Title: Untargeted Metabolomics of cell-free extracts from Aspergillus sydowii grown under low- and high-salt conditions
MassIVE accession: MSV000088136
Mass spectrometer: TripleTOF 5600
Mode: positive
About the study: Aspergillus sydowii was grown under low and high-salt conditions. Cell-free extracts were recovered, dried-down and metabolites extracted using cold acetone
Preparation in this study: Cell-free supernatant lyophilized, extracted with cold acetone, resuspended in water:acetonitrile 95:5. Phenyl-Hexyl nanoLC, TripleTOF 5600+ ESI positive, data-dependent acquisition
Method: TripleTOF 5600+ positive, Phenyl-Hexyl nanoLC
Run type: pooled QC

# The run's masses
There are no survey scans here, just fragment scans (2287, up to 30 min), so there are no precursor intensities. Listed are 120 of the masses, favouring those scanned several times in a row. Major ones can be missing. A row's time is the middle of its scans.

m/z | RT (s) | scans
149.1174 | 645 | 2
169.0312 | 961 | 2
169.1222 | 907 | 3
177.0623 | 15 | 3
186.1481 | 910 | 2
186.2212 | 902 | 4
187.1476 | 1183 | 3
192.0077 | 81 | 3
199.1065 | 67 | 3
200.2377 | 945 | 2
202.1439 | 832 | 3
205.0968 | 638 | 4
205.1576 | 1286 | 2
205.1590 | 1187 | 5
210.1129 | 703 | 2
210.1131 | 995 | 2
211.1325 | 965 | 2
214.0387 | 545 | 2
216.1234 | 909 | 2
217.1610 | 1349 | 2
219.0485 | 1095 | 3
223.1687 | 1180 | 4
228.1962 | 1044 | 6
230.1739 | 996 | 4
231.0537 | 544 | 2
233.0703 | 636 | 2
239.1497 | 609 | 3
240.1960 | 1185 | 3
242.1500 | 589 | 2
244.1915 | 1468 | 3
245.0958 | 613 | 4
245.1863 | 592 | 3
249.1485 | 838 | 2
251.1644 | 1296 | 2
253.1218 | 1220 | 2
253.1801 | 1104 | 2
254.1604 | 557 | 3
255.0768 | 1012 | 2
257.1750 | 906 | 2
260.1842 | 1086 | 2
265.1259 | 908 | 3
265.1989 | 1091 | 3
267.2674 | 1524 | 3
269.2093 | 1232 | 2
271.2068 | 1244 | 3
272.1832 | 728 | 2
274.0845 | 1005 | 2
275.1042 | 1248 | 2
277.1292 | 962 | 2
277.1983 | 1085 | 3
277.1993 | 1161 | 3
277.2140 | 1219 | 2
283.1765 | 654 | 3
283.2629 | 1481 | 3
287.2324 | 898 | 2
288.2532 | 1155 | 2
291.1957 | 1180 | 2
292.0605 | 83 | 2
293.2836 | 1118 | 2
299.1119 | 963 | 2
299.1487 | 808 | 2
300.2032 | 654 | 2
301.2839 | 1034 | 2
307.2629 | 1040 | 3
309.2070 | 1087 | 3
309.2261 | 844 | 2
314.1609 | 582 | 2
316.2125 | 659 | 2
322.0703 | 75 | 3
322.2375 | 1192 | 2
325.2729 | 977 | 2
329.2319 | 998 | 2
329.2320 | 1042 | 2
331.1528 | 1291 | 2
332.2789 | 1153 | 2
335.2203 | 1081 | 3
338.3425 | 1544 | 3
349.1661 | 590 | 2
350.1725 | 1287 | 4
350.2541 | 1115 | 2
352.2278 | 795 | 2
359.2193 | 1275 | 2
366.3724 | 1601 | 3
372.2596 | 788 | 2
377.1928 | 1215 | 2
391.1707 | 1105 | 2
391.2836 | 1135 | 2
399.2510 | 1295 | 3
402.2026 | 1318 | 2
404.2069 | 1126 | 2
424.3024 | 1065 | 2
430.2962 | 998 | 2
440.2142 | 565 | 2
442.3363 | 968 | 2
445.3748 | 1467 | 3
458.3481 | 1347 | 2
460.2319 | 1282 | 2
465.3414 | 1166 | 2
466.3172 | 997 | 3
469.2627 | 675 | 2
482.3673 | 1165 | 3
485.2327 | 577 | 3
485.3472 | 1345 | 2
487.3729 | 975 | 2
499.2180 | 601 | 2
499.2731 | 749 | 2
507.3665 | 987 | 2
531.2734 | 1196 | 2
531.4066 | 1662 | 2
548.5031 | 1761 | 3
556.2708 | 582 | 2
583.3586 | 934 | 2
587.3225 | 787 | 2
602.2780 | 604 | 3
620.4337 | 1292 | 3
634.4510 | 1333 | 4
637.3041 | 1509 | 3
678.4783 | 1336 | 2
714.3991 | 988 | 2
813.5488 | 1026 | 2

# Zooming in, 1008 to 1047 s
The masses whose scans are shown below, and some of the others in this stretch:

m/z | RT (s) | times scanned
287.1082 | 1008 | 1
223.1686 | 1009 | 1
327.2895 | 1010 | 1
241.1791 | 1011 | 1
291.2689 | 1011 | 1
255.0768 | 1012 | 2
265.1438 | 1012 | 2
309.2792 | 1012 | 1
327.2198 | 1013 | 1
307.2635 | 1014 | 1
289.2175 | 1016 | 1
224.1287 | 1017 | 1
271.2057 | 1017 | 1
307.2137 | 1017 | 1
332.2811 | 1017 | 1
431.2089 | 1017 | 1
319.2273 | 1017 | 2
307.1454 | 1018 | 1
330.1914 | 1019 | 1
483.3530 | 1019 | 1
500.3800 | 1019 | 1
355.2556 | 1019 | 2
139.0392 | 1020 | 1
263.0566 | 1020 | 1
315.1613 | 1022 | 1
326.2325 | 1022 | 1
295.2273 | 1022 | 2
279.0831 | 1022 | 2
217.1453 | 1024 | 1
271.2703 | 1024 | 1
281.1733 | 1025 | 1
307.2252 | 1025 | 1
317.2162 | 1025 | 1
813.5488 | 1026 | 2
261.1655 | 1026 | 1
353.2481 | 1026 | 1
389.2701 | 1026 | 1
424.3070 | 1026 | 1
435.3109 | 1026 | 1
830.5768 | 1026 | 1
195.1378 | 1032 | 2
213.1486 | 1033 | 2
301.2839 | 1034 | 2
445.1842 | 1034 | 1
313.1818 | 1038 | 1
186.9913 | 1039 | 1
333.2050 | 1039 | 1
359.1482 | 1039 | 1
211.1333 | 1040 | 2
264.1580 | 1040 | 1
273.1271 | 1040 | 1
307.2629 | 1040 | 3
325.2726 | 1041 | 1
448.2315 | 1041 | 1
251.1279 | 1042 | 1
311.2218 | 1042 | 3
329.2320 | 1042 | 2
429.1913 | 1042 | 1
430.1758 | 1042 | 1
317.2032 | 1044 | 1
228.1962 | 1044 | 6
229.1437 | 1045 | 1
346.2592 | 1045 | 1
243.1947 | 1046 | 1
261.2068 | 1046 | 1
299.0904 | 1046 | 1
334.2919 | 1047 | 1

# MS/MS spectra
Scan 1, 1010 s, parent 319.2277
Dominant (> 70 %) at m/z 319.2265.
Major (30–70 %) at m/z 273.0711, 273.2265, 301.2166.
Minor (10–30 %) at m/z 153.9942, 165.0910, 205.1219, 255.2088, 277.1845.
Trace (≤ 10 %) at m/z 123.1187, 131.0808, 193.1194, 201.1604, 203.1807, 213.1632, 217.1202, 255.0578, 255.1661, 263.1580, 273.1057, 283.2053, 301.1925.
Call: C20H31O3+; most likely C20H30O3 as [M+H]+. No structure assigned.

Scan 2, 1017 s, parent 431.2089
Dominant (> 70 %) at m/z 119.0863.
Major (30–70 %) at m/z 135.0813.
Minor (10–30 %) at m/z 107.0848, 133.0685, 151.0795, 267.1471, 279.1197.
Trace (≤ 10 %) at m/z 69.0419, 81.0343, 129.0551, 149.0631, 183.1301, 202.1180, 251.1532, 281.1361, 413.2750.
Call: Best ion formula, uncertain: C24H31O7+. Estimated probability 0.58.
Peak assignments: 281.1361: C22H17+ | 267.1471: C11H23O7+ | 135.0813: C9H11O+ | 119.0863: C9H11+ | 107.0848: C8H11+

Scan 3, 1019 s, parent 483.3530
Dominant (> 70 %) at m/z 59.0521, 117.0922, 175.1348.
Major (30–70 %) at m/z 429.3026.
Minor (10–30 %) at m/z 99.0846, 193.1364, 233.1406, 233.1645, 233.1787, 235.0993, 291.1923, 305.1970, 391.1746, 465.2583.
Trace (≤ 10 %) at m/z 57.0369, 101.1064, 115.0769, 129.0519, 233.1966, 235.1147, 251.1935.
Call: [M+H]+ of C24H50O9, probably PPG (8), CC(O)COC(C)COC(C)COC(C)COC(C)COC(C)COC(C)COC(C)CO.

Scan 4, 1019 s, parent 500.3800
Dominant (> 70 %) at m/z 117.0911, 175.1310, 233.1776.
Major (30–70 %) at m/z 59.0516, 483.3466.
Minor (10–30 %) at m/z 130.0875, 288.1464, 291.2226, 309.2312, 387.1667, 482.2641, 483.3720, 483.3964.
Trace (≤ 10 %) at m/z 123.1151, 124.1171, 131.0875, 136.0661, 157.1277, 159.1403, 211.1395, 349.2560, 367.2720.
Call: Appears at about the same time as scan 3, and the two masses fit one molecule, C24H50O9, as [M+H]+ there and [M+NH4]+ here. The ion is then C24H54NO9+.

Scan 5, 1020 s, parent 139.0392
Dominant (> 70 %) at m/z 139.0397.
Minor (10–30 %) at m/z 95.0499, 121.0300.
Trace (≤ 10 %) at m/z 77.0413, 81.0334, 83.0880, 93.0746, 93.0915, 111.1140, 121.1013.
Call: C7H7O3+; most likely C7H6O3 as [M+H]+. No structure assigned. Estimated probability 0.98. Likely class: Benzene and substituted derivatives.
Peak assignments: 139.0397: C7H7O3+ (precursor) | 121.0300: C7H5O2+ (loss of H2O) | 95.0499: C6H7O+ (loss of CO2) | 81.0334: C5H5O+ (loss of C2H2O2)
Candidates for C7H6O3 [M+H]+, with the chance of each: 4-Hydroxybenzoic acid, O=C(O)c1ccc(O)cc1 (0.25) | 3-oxocyclohexa-1,4-diene-1-carboxylic acid, O=C1C=CCC(C(=O)O)=C1 (0.12) | Salicylic acid, O=C(O)c1ccccc1O (0.09) | something else (0.54)

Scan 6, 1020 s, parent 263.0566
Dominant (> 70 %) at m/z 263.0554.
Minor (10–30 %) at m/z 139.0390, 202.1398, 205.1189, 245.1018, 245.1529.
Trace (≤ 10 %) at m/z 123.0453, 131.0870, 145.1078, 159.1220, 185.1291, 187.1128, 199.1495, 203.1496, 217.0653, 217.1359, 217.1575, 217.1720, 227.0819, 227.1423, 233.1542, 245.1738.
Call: Mass differences fit HCl to 227.0819. No confident formula. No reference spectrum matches.

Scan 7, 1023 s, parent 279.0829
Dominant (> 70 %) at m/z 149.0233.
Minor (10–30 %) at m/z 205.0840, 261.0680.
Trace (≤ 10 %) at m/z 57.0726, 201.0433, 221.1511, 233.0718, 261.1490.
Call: Mass differences fit C2H2O3 to 205.0840. Tentative formulas, best first: C9H15N2O8+, score 0.22. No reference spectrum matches.

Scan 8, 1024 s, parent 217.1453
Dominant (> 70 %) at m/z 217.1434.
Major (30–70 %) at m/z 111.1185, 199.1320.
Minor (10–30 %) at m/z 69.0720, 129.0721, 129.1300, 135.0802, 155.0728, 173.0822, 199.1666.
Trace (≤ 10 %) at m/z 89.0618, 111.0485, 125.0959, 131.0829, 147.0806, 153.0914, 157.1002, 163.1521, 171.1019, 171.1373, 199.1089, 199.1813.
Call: C11H21O4+; most likely C11H20O4 as [M+H]+. No structure assigned. Estimated probability 0.95.
Peak assignments: 217.1434: C11H21O4+ (precursor) | 199.1320: C11H19O3+ (loss of H2O) | 173.0822: C8H13O4+ (loss of C3H8) | 171.1373: C10H19O2+ (loss of CH2O2) | 171.1019: C9H15O3+ (loss of C2H6O) | 153.0914: C9H13O2+ | 147.0806: C10H11O+ | 135.0802: C9H11O+ | 125.0959: C8H13O+ (loss of C3H8O3) | 111.1185: C8H15+

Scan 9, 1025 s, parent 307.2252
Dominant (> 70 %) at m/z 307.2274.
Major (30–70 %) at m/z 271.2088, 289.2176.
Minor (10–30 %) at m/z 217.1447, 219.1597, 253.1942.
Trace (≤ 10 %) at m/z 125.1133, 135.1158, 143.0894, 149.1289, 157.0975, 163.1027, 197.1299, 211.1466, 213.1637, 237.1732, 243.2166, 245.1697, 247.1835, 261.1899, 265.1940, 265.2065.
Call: C19H31O3+; most likely C19H30O3 as [M+H]+. No structure assigned. Estimated probability 0.90.
Peak assignments: 307.2274: C19H31O3+ (precursor) | 289.2176: C19H29O2+ (loss of H2O) | 271.2088: C19H27O+ (loss of 2 H2O) | 253.1942: C19H25+ (loss of 3 H2O) | 213.1637: C16H21+ | 135.1158: C10H15+
Candidates for C19H30O3 [M+H]+, with the chance of each: CC12CC(O)C3C(CCC4CC(O)CCC43C)C1CCC2=O (0.33) | Oxandrolone, CC12COC(=O)CC1CCC1C2CCC2(C)C1CCC2(C)O (0.12) | 16-alpha-hydroxyandrosterone, CC12CCC3C(CCC4CC(O)CCC43C)C1CC(O)C2=O (0.07) | 3,17-Dihydroxyandrostan-11-one #, CC12CC(=O)C3C(CCC4CC(O)CCC43C)C1CCC2O (0.06) | something else (0.42)

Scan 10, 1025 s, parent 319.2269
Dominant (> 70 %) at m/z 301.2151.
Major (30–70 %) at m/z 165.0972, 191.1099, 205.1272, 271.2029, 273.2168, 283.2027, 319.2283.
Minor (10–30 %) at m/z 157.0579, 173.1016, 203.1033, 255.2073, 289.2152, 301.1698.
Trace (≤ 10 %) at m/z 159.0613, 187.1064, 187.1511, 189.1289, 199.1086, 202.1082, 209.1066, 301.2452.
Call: Best ion formula, uncertain: C20H31O3+.

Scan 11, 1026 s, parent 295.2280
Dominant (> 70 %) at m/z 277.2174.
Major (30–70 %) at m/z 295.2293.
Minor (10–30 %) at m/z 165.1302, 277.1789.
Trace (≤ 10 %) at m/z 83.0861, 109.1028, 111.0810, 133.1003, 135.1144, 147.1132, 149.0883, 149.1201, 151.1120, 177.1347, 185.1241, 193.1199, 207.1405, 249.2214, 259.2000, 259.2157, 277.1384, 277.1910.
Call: Ion formula C18H31O3+; adduct and structure open. Estimated probability 0.99. Likely class: Fatty Acyls.
Peak assignments: 295.2293: C18H31O3+ (precursor) | 277.2174: C18H29O2+ (loss of H2O) | 249.2214: C17H29O+ (loss of CH2O2) | 207.1405: C13H19O2+ (loss of C5H12O) | 151.1120: C10H15O+ | 133.1003: C10H13+ | 111.0810: C7H11O+ | 109.1028: C8H13+

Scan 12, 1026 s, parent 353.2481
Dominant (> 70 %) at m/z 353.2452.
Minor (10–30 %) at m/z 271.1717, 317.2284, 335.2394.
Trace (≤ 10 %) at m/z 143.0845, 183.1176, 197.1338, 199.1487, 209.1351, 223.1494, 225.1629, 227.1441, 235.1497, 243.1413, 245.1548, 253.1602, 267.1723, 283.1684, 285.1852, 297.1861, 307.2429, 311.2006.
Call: Ion formula C24H33O2+; adduct and structure open. Estimated probability 0.99.
Peak assignments: 353.2452: C24H33O2+ (precursor) | 335.2394: C24H31O+ (loss of H2O) | 317.2284: C24H29+ (loss of 2 H2O) | 311.2006: C21H27O2+ (loss of C3H6) | 307.2429: C23H31+ (loss of CH2O2) | 297.1861: C20H25O2+ (loss of C4H8) | 285.1852: C19H25O2+ (loss of C5H8) | 271.1717: C18H23O2+ (loss of C6H10) | 253.1602: C18H21O+ | 245.1548: C16H21O2+ | 235.1497: C18H19+ | 227.1441: C16H19O+ | 225.1629: C17H21+ | 209.1351: C16H17+

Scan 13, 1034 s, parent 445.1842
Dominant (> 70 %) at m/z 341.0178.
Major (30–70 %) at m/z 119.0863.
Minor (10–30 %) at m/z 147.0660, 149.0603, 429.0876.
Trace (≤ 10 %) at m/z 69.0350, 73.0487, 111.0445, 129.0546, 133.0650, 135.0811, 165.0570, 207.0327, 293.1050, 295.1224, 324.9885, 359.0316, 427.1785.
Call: Reads as siloxane background ion. Estimated probability 0.95.

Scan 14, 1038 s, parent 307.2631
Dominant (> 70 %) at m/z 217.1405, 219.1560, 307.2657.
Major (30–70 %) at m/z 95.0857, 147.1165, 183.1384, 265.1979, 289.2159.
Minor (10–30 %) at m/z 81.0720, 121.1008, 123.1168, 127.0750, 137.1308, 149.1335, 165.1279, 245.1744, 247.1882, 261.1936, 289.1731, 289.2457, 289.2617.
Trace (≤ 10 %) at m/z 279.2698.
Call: Ion formula C20H35O2+; adduct and structure open. This scan alone may not settle the call.

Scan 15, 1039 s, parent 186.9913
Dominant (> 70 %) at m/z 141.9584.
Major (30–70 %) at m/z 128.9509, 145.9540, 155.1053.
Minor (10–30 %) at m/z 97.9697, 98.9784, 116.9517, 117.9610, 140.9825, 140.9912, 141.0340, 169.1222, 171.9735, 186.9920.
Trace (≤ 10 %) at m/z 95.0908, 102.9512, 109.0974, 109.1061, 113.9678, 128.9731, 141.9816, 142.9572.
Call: Reads as inorganic or metal-containing ion. Estimated probability 0.80.

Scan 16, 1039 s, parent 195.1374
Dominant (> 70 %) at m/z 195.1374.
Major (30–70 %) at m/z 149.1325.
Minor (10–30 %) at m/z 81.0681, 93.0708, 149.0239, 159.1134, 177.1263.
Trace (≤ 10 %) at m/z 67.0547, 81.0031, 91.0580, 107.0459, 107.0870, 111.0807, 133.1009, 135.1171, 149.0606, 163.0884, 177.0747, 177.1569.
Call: Ion formula C12H19O2+; adduct and structure open. This scan alone may not settle the call. Estimated probability 0.97.
Peak assignments: 195.1374: C12H19O2+ (precursor) | 177.1263: C12H17O+ (loss of H2O) | 149.1325: C11H17+ (loss of CH2O2) | 135.1171: C10H15+ (loss of C2H4O2) | 133.1009: C10H13+ (loss of C2H6O2) | 111.0807: C7H11O+ (loss of C5H8O) | 107.0870: C8H11+ (loss of C4H8O2) | 93.0708: C7H9+ | 67.0547: C5H7+

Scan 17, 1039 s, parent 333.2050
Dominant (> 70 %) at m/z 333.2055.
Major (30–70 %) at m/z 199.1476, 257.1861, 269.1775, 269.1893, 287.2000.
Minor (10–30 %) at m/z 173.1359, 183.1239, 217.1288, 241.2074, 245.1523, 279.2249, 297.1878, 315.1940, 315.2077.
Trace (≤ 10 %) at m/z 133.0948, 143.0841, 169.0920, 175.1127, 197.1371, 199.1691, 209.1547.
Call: C18H30NaO4+; most likely C18H30O4 as [M+Na]+. No structure assigned. This ion alone may not settle the call. Estimated probability 0.74.
Peak assignments: 333.2055: C18H30NaO4+ (precursor) | 315.1940: C18H28NaO3+ (loss of H2O) | 287.2000: C17H28NaO2+ (loss of CH2O2) | 269.1893: C17H26NaO+ (loss of CH2O2 + H2O) | 269.1775: C15H25O4+ (loss of C3H5Na) | 257.1861: C16H26NaO+ (loss of C2H4O3) | 209.1547: C13H21O2+ | 199.1691: C12H23O2+ | 175.1127: C12H15O+

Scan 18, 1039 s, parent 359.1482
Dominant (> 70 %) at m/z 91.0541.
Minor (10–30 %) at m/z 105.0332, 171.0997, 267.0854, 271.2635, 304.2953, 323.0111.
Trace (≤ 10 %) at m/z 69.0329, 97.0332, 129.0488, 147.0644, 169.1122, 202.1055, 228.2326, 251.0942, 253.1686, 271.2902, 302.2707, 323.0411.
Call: Best ion formula, uncertain: C20H23O6+. Estimated probability 0.61.
Peak assignments: 267.0854: C13H15O6+ (loss of C7H8) | 147.0644: C6H11O4+ | 105.0332: C7H5O+ | 91.0541: C7H7+
Candidates for C20H22O6 [M+H]+, with the chance of each: O=C(OC1COC(CO)C(OCc2ccccc2)C1O)c1ccccc1 (0.15) | COC1OC(COC(=O)c2ccccc2)C(OCc2ccccc2)C1O (0.07) | COC1OC(CO)C(OCc2ccccc2)C1OC(=O)c1ccccc1 (0.06) | COC1OCC(OC(=O)c2ccccc2)C(O)C1OCc1ccccc1 (0.06) | something else (0.66)

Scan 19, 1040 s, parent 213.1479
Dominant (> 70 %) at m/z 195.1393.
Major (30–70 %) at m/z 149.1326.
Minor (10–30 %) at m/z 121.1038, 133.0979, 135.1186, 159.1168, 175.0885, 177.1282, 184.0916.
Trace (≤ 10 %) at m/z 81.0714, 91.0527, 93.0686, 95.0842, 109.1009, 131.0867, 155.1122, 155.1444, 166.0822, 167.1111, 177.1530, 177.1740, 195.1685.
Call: C12H21O3+; most likely C12H20O3 as [M+H]+. No structure assigned. Estimated probability 0.79.
Peak assignments: 195.1393: C12H19O2+ (loss of H2O) | 177.1282: C12H17O+ (loss of 2 H2O) | 159.1168: C12H15+ (loss of 3 H2O) | 155.1444: C10H19O+ (loss of C2H2O2) | 149.1326: C11H17+ (loss of CH2O2 + H2O) | 135.1186: C10H15+ (loss of C2H6O3) | 131.0867: C10H11+ | 81.0714: C6H9+
Candidates, with the chance of each: Dodecanedioic acid, O=C(O)CCCCCCCCCCC(=O)O as [M+H-H2O]+ (0.17) | oxacyclotridecane-2,9-dione, O=C1CCCCCCC(=O)OCCCC1 as [M+H]+ (0.05) | something else (0.78)

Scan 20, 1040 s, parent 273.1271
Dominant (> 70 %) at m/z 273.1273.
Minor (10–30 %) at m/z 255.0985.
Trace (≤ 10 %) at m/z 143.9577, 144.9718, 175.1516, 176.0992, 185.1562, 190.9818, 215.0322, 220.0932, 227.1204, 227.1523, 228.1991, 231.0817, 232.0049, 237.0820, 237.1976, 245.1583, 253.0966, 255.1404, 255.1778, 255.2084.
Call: Mass differences fit C3H6 to 231.0817, H3PO4 to 175.1516. No confident formula. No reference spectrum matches.

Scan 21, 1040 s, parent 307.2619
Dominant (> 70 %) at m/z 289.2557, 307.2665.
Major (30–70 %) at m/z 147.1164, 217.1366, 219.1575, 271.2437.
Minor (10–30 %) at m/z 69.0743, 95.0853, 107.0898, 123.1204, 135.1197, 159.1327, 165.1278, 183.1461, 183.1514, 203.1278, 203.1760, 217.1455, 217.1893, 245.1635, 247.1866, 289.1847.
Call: Ion formula C20H35O2+; adduct and structure open.

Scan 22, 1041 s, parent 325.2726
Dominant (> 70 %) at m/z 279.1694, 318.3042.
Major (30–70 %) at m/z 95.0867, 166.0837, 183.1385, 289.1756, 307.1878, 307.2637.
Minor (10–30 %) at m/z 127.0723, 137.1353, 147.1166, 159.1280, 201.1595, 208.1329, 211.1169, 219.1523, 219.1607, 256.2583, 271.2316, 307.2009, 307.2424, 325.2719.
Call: Best ion formula, uncertain: C20H37O3+. This scan alone may not settle the call. Some main peaks are unassigned, so the spectrum may be mixed.

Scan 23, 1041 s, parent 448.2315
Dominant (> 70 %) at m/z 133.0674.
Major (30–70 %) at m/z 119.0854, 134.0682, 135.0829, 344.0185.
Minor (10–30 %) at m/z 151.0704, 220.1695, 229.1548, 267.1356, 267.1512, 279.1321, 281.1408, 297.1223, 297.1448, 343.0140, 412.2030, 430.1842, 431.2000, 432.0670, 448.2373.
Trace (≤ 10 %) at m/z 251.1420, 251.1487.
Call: Best ion formula, uncertain: C24H34NO7+. Some main peaks are unassigned, so the spectrum may be mixed.

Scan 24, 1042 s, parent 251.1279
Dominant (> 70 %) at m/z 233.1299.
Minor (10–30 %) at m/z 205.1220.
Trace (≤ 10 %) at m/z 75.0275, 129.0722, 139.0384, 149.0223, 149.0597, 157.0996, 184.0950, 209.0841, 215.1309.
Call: C14H19O4+; most likely C14H18O4 as [M+H]+. No structure assigned. Some main peaks are unassigned, so the spectrum may be mixed.

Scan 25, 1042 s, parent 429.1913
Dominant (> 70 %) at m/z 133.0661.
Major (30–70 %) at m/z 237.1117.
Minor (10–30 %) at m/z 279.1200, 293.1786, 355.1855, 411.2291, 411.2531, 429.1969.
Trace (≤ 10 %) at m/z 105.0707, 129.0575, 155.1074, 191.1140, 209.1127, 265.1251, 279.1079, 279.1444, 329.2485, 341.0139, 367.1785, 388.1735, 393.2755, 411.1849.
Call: Best ion formula, uncertain: C24H29O7+. This scan alone may not settle the call. Estimated probability 0.81.
Peak assignments: 429.1969: C24H29O7+ (precursor) | 411.1849: C24H27O6+ (loss of H2O) | 293.1786: C17H25O4+ | 279.1200: C22H15+ | 265.1251: C18H17O2+ | 237.1117: C13H17O4+ | 133.0661: C9H9O+

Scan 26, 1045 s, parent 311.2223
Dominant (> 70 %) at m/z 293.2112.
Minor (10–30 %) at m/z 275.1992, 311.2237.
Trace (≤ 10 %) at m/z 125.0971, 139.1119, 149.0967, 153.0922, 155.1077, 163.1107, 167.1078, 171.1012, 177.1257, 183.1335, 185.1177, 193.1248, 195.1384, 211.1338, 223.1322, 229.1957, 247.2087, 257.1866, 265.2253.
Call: Ion formula C18H31O4+; adduct and structure open. Estimated probability 0.98.
Peak assignments: 311.2237: C18H31O4+ (precursor) | 293.2112: C18H29O3+ (loss of H2O) | 275.1992: C18H27O2+ (loss of 2 H2O) | 171.1012: C9H15O3+ | 163.1107: C11H15O+

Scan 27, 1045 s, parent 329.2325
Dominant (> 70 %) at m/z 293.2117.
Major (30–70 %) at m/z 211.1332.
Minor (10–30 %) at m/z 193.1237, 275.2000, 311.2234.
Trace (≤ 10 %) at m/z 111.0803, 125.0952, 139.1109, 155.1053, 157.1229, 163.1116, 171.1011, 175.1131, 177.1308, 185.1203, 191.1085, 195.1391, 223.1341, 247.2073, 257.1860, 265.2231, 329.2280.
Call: C18H33O5+; most likely C18H32O5 as [M+H]+. No structure assigned. Estimated probability 0.86.
Peak assignments: 311.2234: C18H31O4+ (loss of H2O) | 293.2117: C18H29O3+ (loss of 2 H2O) | 275.2000: C18H27O2+ (loss of 3 H2O) | 211.1332: C12H19O3+ | 195.1391: C12H19O2+ | 175.1131: C12H15O+ | 171.1011: C9H15O3+ | 163.1116: C11H15O+

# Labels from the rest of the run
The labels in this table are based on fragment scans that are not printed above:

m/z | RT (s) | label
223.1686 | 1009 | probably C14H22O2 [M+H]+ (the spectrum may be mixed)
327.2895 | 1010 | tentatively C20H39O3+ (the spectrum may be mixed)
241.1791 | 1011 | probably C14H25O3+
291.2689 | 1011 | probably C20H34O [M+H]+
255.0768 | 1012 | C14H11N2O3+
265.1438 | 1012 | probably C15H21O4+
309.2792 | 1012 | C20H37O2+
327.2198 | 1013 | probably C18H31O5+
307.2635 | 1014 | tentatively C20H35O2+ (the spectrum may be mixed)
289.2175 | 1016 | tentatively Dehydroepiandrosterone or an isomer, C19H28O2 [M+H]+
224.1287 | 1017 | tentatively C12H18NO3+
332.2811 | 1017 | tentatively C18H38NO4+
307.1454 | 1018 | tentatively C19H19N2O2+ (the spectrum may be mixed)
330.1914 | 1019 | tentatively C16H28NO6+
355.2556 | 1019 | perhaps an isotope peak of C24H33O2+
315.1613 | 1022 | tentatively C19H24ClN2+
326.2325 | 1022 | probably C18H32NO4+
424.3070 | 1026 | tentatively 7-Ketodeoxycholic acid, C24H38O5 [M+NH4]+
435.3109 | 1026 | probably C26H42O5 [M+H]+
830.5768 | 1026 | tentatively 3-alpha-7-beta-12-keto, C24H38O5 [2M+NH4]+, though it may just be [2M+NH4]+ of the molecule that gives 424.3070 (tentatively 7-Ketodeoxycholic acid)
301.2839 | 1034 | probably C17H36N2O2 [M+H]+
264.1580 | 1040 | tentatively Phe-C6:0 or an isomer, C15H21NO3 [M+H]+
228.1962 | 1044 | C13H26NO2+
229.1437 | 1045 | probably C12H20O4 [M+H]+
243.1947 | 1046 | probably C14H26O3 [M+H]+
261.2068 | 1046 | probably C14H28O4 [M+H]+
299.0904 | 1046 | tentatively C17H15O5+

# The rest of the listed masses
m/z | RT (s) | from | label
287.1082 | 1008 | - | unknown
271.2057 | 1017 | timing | probably [M+H-H2O]+ of the molecule that gives 289.2175 (tentatively Dehydroepiandrosterone or an isomer)
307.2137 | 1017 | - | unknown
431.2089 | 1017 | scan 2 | tentatively C24H31O7+
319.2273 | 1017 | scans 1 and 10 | probably C20H30O3 [M+H]+
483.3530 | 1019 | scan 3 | likely PPG (8), C24H50O9 [M+H]+, usually a lab contaminant
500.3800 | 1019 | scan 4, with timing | probably [M+NH4]+ of the molecule that gives 483.3530 (likely PPG (8)), usually a lab contaminant
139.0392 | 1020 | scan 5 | probably C7H6O3 [M+H]+
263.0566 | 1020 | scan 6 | unknown
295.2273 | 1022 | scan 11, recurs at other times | C18H31O3+ (perhaps background, or a peak's tail)
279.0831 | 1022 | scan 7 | unknown
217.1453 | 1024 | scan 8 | probably C11H20O4 [M+H]+
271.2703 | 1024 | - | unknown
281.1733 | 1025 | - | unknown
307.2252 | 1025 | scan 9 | probably C19H30O3 [M+H]+
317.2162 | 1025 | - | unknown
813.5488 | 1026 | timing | probably [2M+H]+ of the molecule that gives 424.3070 (tentatively 7-Ketodeoxycholic acid)
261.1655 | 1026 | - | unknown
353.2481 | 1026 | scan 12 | C24H33O2+
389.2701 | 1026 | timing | probably [M+H-H2O]+ of the molecule that gives 424.3070 (tentatively 7-Ketodeoxycholic acid)
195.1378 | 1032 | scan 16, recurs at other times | probably C12H19O2+ (perhaps background, or a peak's tail)
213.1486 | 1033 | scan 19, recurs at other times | probably C12H20O3 [M+H]+ (perhaps background, or a peak's tail)
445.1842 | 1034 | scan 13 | probably a siloxane background ion
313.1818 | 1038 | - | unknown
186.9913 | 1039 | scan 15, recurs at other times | probably an inorganic or metal-containing ion (perhaps background, or a peak's tail)
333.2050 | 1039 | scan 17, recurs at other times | probably C18H30O4 [M+Na]+ (perhaps background, or a peak's tail)
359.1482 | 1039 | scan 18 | tentatively C20H23O6+
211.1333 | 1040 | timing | probably [M+H-H2O]+ of the molecule that gives 229.1437 (C12H20O4)
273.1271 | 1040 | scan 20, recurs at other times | unknown (perhaps background, or a peak's tail)
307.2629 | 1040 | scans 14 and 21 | probably C20H35O2+
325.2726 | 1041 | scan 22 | tentatively C20H37O3+ (the spectrum may be mixed)
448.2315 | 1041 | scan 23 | tentatively C24H34NO7+ (the spectrum may be mixed)
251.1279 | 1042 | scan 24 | probably C14H18O4 [M+H]+ (the spectrum may be mixed)
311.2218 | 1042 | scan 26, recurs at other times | C18H31O4+ (perhaps background, or a peak's tail)
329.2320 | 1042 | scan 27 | probably C18H32O5 [M+H]+
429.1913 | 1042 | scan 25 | tentatively C24H29O7+
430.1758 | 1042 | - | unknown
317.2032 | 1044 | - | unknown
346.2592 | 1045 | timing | probably [M+NH4]+ of the molecule that gives 329.2320 (C18H32O5)
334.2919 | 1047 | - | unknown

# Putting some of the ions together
- At 1016 s, 2 masses probably come from one molecule, tentatively Dehydroepiandrosterone or an isomer (C19H28O2): 289.2175 [M+H]+ and 271.2057 [M+H-H2O]+.
- At 1019 s, 2 masses probably come from one molecule, likely PPG (8) (C24H50O9), usually a lab contaminant: 483.3530 [M+H]+ and 500.3800 [M+NH4]+.
- At 1026 s, 3 masses probably come from one molecule, tentatively 7-Ketodeoxycholic acid (C24H38O5): 424.3070 [M+NH4]+, 389.2701 [M+H-H2O]+ and 813.5488 [2M+H]+.
- At 1042 s, 2 masses probably come from one molecule, C18H32O5: 329.2320 [M+H]+ and 346.2592 [M+NH4]+.
- At 1045 s, 2 masses probably come from one molecule, C12H20O4: 229.1437 [M+H]+ and 211.1333 [M+H-H2O]+.